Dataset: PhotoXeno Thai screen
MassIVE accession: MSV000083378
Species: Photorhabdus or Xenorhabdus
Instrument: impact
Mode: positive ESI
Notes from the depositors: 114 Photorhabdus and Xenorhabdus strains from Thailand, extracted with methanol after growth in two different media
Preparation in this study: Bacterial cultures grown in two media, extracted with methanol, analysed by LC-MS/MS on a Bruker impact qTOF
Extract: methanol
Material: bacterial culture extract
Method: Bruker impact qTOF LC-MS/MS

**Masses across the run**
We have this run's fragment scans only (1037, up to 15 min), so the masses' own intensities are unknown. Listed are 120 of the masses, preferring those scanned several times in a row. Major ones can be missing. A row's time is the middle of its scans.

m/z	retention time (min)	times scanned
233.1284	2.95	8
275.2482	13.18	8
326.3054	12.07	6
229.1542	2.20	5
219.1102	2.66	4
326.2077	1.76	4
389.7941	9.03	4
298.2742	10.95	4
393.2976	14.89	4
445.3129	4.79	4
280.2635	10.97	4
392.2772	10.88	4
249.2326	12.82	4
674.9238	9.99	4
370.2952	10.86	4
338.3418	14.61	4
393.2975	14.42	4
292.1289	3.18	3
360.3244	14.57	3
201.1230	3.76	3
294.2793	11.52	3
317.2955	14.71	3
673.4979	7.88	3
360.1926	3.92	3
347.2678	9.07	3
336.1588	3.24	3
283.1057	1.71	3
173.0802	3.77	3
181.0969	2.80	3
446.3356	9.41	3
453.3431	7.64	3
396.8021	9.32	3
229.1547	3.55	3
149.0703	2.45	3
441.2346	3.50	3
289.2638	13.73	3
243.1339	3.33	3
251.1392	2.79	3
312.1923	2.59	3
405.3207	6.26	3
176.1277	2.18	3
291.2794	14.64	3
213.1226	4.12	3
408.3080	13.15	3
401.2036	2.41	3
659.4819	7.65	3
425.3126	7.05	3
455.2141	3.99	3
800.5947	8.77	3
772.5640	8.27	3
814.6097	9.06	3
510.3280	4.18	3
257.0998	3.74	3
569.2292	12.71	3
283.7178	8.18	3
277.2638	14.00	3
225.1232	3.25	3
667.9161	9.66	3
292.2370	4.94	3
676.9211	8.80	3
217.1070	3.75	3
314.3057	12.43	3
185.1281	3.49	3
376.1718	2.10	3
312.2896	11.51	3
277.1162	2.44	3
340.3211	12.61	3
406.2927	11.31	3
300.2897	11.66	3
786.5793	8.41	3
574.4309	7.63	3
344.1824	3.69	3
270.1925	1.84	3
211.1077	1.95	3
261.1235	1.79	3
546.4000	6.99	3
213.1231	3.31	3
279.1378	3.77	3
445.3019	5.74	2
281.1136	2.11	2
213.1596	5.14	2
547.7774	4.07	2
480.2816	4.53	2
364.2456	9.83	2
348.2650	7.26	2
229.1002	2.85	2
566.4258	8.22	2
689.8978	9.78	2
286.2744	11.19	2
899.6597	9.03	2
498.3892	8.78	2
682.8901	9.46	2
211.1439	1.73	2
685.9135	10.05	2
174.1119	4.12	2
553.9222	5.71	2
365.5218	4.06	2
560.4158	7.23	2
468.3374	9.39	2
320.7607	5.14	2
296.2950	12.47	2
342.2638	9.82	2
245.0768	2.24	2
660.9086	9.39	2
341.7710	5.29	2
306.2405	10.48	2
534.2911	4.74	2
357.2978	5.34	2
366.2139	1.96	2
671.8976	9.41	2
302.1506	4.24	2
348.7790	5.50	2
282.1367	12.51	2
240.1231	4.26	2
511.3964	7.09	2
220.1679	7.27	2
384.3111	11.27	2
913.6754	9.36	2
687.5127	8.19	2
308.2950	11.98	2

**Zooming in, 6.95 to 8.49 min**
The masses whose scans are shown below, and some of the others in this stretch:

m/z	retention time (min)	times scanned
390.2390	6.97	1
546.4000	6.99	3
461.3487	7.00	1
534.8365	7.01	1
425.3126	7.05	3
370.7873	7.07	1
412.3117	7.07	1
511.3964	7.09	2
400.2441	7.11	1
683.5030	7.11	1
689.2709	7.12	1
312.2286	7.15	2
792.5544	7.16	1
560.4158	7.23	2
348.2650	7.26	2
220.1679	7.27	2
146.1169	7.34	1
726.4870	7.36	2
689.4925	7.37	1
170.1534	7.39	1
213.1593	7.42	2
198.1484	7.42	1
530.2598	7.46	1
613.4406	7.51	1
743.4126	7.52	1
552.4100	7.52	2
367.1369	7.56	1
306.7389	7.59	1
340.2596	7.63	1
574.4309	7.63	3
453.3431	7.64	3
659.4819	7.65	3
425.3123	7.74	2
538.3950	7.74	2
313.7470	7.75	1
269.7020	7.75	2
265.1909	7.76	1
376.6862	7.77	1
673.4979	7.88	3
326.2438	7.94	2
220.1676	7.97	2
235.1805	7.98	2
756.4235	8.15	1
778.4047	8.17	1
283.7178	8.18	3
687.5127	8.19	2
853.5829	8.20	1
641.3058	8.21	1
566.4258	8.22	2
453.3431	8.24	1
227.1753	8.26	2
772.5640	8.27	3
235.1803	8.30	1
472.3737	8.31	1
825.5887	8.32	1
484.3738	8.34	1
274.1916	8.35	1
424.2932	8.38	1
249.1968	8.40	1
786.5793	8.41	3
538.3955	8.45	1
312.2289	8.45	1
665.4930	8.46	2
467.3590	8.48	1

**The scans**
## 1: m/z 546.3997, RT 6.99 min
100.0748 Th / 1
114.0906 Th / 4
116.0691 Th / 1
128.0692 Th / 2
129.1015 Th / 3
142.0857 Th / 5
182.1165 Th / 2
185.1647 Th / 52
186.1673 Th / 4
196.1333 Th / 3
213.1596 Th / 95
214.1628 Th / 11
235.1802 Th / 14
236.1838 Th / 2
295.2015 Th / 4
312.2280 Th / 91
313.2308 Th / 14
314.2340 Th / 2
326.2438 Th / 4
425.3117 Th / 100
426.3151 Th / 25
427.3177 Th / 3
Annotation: Likely formula C30H51N5O4 ([M+H]+, ion C30H52N5O4+). Likely class: Carboxylic acids and derivatives.
Assigned peaks:
- 142.0857 C7H12NO2+
- 185.1647 C10H21N2O+
- 213.1596 C11H21N2O2+
- 235.1802 C14H23N2O+

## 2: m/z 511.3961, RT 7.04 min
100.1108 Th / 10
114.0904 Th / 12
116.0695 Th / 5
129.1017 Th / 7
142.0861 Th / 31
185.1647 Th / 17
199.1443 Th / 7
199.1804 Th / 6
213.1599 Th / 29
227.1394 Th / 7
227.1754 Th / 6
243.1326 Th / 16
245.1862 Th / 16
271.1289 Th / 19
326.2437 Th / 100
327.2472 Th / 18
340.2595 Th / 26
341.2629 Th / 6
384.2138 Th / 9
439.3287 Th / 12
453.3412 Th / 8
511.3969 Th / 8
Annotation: Low-mass fragments fit 116.0695 C5H10NO2+, 100.1108 C6H14N+. No confident formula. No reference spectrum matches.

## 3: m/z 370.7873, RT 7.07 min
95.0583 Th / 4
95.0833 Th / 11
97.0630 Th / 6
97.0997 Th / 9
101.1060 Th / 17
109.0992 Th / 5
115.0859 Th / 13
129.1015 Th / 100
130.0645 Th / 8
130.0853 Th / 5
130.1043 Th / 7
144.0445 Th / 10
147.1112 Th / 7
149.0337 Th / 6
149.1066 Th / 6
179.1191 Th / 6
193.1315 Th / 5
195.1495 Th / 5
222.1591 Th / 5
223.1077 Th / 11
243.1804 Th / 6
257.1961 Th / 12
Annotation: Low-mass fragments fit 115.0859 C5H11N2O+, 101.1060 C5H13N2+, 97.0997 C7H13+. No confident formula. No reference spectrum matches.

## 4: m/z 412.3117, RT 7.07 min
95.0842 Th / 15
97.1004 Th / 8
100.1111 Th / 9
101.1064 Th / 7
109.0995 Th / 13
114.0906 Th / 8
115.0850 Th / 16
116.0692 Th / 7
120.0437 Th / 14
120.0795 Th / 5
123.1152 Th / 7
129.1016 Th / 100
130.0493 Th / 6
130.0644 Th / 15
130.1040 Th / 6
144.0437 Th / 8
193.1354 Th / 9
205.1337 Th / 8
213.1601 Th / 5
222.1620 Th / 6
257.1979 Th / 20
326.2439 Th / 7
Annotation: Low-mass fragments fit 116.0692 C5H10NO2+, 115.0850 C5H11N2O+, 101.1064 C5H13N2+, 100.1111 C6H14N+, 97.1004 C7H13+. No confident formula. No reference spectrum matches.

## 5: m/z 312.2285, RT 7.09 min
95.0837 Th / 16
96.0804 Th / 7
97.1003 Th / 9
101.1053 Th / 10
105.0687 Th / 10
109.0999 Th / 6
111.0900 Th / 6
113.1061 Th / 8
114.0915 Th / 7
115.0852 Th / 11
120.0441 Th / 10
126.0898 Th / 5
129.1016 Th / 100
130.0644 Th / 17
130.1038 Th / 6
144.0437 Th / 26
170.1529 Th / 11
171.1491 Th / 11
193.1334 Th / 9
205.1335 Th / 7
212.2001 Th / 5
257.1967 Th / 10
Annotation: Low-mass fragments fit 115.0852 C5H11N2O+, 113.1061 C6H13N2+, 101.1053 C5H13N2+, 97.1003 C7H13+. No confident formula. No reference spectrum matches.

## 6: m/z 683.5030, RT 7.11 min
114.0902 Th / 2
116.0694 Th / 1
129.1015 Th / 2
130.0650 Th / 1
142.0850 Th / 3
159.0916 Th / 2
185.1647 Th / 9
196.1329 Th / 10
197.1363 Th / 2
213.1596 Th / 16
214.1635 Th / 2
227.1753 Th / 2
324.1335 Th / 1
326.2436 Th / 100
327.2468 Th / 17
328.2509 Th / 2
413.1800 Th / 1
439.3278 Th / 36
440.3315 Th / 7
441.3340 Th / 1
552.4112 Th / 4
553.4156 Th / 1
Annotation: Likely formula C35H66N6O7 ([M+H]+, ion C35H67N6O7+). Likely class: Carboxylic acids and derivatives.
Possible structures for C35H66N6O7 [M+H]+ (probability):
- CNC(C(=O)NC(C(=O)N(C)C(C(=O)N(C)C(C(=O)N(C)C(C(=O)N(C)C(C(=O)O)C(C)C)C(C)C)C(C)C)C(C)C)C(C)C)C(C)C (in silico): 0.19
- none of these: 0.81
Assigned peaks:
- 185.1647 C10H21N2O+
- 196.1329 C11H18NO2+
- 213.1596 C11H21N2O2+
- 439.3278 C23H43N4O4+

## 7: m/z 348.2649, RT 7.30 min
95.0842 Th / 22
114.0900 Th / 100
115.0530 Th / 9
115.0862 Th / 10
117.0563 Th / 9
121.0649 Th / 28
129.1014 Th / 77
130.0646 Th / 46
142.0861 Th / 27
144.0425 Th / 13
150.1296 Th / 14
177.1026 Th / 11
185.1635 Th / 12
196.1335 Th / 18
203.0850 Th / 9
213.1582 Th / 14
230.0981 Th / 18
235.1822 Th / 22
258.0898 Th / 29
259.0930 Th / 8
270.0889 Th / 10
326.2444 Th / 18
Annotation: Low-mass fragments fit 115.0862 C5H11N2O+. No confident formula. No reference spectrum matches.

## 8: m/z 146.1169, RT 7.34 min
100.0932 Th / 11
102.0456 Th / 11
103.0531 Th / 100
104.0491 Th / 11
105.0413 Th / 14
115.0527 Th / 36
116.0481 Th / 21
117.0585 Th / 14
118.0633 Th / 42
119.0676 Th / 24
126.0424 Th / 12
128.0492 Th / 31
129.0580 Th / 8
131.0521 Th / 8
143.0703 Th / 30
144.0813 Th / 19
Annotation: Best ion formula, uncertain: C7H16NO2+. Some main peaks are unassigned, so the spectrum may be mixed.

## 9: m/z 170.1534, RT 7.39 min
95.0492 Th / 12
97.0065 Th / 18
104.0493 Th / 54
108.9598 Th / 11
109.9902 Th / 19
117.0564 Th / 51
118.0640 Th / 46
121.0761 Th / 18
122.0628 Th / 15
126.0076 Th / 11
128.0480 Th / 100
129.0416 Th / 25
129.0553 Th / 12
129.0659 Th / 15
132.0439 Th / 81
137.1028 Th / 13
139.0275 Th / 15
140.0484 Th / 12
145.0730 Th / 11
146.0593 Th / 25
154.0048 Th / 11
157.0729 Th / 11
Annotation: Best ion formula, uncertain: C10H20NO+. Some main peaks are unassigned, so the spectrum may be mixed.

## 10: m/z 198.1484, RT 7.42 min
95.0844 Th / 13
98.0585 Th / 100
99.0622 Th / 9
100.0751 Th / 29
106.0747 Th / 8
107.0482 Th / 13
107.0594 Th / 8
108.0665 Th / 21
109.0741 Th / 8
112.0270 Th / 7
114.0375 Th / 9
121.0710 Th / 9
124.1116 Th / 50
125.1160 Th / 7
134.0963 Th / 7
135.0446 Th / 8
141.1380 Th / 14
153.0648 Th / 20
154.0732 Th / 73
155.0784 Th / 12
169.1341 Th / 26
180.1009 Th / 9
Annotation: Best ion formula, uncertain: C11H20NO2+.
Assigned peaks:
- 95.0844 C7H11+
- 98.0585 C5H8NO+
- 100.0751 C5H10NO+
- 107.0482 C7H7O+
- 124.1116 C8H14N+
- 134.0963 C9H12N+

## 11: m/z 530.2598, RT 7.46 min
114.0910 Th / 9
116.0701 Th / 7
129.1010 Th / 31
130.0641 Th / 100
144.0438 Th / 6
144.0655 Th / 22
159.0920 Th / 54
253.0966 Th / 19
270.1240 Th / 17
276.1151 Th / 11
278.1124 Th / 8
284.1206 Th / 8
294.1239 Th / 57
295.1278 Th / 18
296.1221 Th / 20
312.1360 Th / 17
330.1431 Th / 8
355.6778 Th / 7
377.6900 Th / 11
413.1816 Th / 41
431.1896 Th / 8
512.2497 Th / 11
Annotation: Precursor loses H2O to 512.2497. Low-mass fragments fit 116.0701 C5H10NO2+. Tentative formulas, best first: C31H36N3O5+, score 0.10. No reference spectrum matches.

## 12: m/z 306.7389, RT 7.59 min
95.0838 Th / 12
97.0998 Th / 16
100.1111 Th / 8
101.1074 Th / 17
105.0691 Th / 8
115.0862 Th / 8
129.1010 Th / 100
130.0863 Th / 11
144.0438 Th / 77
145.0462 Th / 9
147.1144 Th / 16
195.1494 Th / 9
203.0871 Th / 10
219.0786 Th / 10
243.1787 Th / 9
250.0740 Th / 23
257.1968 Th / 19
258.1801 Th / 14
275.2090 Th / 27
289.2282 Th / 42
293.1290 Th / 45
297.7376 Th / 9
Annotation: Low-mass fragments fit 101.1074 C5H13N2+, 100.1111 C6H14N+, 97.0998 C7H13+. No confident formula. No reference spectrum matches.

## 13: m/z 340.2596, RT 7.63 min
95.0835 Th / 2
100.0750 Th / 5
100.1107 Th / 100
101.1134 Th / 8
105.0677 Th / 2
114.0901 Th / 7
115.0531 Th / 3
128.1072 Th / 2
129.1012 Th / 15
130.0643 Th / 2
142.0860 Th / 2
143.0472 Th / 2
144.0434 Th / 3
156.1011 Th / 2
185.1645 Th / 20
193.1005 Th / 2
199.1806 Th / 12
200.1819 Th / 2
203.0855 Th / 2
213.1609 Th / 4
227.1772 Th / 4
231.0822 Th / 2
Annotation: Low-mass fragments fit 100.1107 C6H14N+. Tentative formulas, best first: C23H34NO+, score 0.42. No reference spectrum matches.

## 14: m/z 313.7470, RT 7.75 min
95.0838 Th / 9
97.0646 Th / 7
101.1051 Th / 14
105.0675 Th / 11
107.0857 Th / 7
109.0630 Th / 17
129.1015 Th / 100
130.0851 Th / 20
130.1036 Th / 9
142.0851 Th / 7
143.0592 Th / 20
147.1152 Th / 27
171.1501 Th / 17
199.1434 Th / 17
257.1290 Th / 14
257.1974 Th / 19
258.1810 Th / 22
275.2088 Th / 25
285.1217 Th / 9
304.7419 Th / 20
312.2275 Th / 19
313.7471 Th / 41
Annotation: Low-mass fragments fit 107.0857 C8H11+, 101.1051 C5H13N2+. No confident formula. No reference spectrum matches.

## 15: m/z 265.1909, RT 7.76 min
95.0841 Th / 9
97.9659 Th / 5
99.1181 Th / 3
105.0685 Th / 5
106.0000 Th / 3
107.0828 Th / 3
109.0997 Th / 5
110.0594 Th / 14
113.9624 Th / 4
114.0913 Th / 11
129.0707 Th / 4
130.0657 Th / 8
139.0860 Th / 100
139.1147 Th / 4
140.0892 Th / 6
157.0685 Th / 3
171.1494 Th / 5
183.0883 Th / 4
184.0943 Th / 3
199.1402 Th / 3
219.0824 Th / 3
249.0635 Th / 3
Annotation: Tentative formulas, best first: C15H25N2O2+, score 0.17. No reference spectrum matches.

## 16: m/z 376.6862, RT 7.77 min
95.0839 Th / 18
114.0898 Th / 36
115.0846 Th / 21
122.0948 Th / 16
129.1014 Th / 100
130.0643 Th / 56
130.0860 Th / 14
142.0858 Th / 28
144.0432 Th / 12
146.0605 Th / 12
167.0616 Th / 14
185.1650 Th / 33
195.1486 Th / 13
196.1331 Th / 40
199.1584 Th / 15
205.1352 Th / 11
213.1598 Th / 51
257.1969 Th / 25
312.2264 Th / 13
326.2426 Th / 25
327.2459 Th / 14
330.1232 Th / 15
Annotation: Low-mass fragments fit 115.0846 C5H11N2O+. No confident formula. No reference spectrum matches.

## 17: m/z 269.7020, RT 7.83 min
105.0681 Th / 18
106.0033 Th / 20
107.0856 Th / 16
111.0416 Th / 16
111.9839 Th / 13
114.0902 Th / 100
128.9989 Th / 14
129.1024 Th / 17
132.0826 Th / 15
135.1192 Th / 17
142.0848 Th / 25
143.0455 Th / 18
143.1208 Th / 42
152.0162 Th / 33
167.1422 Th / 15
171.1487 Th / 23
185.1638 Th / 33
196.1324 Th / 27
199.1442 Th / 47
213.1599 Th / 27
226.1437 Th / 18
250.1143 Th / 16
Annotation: No confident formula. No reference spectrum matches.

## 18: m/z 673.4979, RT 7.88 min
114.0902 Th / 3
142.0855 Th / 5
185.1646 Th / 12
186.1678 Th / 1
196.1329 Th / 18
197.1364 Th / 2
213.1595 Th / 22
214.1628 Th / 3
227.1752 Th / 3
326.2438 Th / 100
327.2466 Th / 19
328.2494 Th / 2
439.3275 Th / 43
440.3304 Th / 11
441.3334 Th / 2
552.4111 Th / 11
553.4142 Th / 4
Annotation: Likely formula C37H64N6O5 ([M+H]+, ion C37H65N6O5+). Likely class: Carboxylic acids and derivatives.
Possible structures for C37H64N6O5 [M+H]+ (probability):
- CNC(C(=O)NC(C(=O)N(C)C(C(=O)N(C)C(C(=O)N(C)C(C(=O)NCCc1ccccc1)C(C)C)C(C)C)C(C)C)C(C)C)C(C)C: 0.50
- none of these: 0.50
Assigned peaks:
- 142.0855 C7H12NO2+
- 185.1646 C10H21N2O+
- 196.1329 C11H18NO2+
- 213.1595 C11H21N2O2+

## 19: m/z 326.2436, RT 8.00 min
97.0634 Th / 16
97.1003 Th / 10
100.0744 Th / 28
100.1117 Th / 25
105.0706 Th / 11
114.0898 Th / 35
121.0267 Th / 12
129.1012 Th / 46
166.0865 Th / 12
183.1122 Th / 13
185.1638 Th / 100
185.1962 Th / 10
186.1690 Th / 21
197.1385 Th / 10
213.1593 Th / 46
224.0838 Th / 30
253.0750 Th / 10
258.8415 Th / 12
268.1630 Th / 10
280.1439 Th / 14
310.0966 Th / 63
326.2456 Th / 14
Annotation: Low-mass fragments fit 100.1117 C6H14N+, 97.1003 C7H13+. No confident formula. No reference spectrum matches.

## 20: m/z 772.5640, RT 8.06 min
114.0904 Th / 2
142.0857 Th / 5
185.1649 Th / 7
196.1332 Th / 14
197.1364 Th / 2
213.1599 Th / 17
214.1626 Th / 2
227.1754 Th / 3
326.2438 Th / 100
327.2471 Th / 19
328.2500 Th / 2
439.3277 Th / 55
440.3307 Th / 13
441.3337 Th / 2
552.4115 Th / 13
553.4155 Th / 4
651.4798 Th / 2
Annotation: Likely formula C42H73N7O6 ([M+H]+, ion C42H74N7O6+). Likely class: Carboxylic acids and derivatives.
Possible structures for C42H73N7O6 [M+H]+ (probability):
- Rhabdopeptide O, CNC(C(=O)NC(C(=O)N(C)C(C(=O)N(C)C(C(=O)NC(C(=O)N(C)C(C(=O)NCCc1ccccc1)C(C)C)C(C)C)C(C)C)C(C)C)C(C)C)C(C)C: 0.12
- CNC(C(=O)NC(C(=O)N(C)C(C(=O)N(C)C(C(=O)N(C)C(C(=O)NC(C(=O)NCCc1ccccc1)C(C)C)C(C)C)C(C)C)C(C)C)C(C)C)C(C)C (in silico): 0.06
- none of these: 0.82
Assigned peaks:
- 142.0857 C7H12NO2+
- 185.1649 C10H21N2O+
- 196.1332 C11H18NO2+
- 213.1599 C11H21N2O2+

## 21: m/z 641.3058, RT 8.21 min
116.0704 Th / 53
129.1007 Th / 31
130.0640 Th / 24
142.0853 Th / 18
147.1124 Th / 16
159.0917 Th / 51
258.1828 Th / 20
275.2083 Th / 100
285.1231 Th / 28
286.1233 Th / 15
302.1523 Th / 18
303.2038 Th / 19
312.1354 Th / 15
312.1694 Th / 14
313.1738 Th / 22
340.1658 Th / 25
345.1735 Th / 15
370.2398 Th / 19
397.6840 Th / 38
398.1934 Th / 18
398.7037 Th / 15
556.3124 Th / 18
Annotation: Likely formula C35H40N6O6 ([M+H]+, ion C35H41N6O6+). A better scan would help confirm this.
Assigned peaks:
- 116.0704 C5H10NO2+
- 130.0640 C9H8N+
- 142.0853 C7H12NO2+
- 147.1124 C6H15N2O2+
- 159.0917 C10H11N2+
- 258.1828 C17H24NO+
- 286.1233 C20H16NO+
- 302.1523 C21H20NO+
- 345.1735 C14H25N4O6+

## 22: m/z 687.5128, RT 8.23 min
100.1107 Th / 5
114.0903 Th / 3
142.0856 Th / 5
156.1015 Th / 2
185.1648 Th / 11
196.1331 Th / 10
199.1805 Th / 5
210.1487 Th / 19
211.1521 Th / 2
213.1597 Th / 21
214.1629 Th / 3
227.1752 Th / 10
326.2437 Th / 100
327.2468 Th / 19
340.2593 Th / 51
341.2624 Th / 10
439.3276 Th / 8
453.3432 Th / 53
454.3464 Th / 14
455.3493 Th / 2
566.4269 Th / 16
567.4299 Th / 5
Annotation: Likely formula C38H66N6O5 ([M+H]+, ion C38H67N6O5+). Likely class: Carboxylic acids and derivatives.
Possible structures for C38H66N6O5 [M+H]+ (probability):
- CNC(C(=O)NC(C(=O)N(C)C(C(=O)N(C)C(C(=O)N(C)C(CC(C)C)C(=O)NCCc1ccccc1)C(C)C)C(C)C)C(C)C)C(C)C (in silico): 0.08
- CNC(CC(C)C)C(=O)N(C)C(C(=O)NC(C(=O)N(C)C(C(=O)N(C)C(C(=O)NCCc1ccccc1)C(C)C)C(C)C)C(C)C)C(C)C: 0.05
- CNC(CC(C)C)C(=O)NC(C(=O)N(C)C(C(=O)N(C)C(C(=O)N(C)C(C(=O)NCCc1ccccc1)C(C)C)C(C)C)C(C)C)C(C)C: 0.05
- none of these: 0.82
Assigned peaks:
- 100.1107 C6H14N+
- 142.0856 C7H12NO2+
- 185.1648 C10H21N2O+
- 196.1331 C11H18NO2+
- 199.1805 C11H23N2O+
- 210.1487 C12H20NO2+
- 213.1597 C11H21N2O2+
- 227.1752 C12H23N2O2+

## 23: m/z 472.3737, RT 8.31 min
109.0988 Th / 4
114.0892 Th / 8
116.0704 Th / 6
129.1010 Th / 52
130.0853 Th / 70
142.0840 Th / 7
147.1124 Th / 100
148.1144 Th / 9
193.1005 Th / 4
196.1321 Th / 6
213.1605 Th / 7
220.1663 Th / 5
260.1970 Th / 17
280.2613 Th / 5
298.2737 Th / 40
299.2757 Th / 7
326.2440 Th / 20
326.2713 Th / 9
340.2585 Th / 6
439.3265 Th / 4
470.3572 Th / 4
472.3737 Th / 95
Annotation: Likely formula C25H49N3O5 ([M+H]+, ion C25H50N3O5+). Likely class: Polypeptides.
Assigned peaks:
- 109.0988 C8H13+
- 114.0892 C6H12NO+
- 116.0704 C5H10NO2+
- 130.0853 C6H12NO2+
- 142.0840 C7H12NO2+
- 147.1124 C6H15N2O2+
- 193.1005 C15H13+
- 196.1321 C11H18NO2+
- 260.1970 C12H26N3O3+
- 280.2613 C18H34NO+
- 298.2737 C18H36NO2+
- 472.3737 C25H50N3O5+ (precursor)

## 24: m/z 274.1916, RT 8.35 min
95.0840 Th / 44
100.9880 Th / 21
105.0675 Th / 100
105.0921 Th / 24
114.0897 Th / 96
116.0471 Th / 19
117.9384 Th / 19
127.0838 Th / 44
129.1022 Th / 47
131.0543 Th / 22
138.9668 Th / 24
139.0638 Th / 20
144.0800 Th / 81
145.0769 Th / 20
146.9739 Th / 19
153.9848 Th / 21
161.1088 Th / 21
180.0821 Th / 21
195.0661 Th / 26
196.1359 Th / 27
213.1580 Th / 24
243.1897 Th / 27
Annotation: Tentative formulas, best first: C16H24N3O+, score 0.12. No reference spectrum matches.

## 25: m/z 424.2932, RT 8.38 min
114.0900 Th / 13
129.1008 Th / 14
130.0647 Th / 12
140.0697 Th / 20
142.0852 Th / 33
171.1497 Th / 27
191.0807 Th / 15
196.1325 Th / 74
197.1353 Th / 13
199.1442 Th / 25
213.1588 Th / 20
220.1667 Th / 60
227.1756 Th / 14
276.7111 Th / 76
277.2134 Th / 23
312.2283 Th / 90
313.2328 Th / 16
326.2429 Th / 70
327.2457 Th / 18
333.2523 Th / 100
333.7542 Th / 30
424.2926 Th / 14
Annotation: No confident formula. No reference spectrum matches.

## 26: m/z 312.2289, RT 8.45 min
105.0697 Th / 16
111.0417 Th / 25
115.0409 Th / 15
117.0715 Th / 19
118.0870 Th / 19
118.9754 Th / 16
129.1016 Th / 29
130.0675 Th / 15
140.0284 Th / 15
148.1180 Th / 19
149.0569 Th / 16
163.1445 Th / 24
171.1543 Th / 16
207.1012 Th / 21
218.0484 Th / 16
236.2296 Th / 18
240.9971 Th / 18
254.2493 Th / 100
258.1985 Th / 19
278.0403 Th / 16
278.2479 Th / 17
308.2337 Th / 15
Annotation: Precursor loses 3 H2O to 258.1985. Low-mass fragments fit 118.0870 C5H12NO2+. No confident formula. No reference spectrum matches.

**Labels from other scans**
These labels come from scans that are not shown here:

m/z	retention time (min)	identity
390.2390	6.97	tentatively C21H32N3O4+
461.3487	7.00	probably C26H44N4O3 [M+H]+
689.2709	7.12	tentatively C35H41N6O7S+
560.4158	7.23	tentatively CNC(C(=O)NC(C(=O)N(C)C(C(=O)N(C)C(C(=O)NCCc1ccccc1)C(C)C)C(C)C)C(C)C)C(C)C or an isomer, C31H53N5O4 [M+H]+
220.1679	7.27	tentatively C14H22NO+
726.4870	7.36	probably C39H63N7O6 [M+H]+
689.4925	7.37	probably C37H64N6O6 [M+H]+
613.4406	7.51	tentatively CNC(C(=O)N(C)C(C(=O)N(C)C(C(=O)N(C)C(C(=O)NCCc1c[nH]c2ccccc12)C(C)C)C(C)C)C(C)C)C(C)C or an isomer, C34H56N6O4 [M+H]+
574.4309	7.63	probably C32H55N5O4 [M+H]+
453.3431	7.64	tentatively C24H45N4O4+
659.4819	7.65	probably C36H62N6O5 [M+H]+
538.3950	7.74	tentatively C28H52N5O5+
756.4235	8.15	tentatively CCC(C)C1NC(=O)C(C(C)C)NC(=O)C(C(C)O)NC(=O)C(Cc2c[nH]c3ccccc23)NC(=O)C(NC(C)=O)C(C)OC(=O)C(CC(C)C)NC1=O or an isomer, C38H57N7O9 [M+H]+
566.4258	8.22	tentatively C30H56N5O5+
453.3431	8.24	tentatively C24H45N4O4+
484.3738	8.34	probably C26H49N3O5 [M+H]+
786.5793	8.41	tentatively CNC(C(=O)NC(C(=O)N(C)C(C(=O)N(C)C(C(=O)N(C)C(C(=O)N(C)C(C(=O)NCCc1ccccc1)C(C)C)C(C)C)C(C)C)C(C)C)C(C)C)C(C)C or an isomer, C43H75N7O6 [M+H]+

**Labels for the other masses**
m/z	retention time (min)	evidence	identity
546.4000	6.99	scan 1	probably C30H51N5O4 [M+H]+
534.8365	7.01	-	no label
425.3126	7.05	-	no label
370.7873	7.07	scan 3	no label
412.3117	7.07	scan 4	no label
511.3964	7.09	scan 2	no label
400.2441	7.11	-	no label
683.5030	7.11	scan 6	probably C35H66N6O7 [M+H]+
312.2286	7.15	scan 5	no label
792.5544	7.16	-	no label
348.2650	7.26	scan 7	no label
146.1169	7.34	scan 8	tentatively C7H16NO2+ (the spectrum may be mixed)
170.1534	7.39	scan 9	tentatively C10H20NO+ (the spectrum may be mixed)
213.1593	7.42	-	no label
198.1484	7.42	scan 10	tentatively C11H20NO2+
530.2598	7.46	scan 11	no label
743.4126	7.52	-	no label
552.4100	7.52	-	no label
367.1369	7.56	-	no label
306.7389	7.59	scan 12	no label
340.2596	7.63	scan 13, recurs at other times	no label (perhaps background, or a peak's tail)
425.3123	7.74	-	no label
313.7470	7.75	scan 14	no label
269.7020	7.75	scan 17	no label
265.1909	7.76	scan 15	no label
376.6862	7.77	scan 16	no label
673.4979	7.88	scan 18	probably C37H64N6O5 [M+H]+
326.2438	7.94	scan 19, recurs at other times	no label (perhaps background, or a peak's tail)
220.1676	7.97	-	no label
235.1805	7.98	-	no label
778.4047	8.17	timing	probably [M+Na]+ of the molecule that gives 756.4235 (C38H57N7O9)
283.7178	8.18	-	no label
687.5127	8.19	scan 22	probably C38H66N6O5 [M+H]+
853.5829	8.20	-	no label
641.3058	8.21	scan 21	probably C35H40N6O6 [M+H]+
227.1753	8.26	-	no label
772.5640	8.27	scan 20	probably C42H73N7O6 [M+H]+
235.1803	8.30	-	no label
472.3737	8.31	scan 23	probably C25H49N3O5 [M+H]+
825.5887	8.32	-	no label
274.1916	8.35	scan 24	no label
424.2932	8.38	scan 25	no label
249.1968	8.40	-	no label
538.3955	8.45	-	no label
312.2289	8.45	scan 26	no label
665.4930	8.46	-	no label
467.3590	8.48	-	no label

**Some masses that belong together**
- At 8.15 min, 2 masses probably come from one molecule, tentatively CCC(C)C1NC(=O)C(C(C)C)NC(=O)C(C(C)O)NC(=O)C(Cc2c[nH]c3ccccc23)NC(=O)C(NC(C)=O)C(C)OC(=O)C(CC(C)C)NC1=O or an isomer (C38H57N7O9): 756.4235 [M+H]+ and 778.4047 [M+Na]+.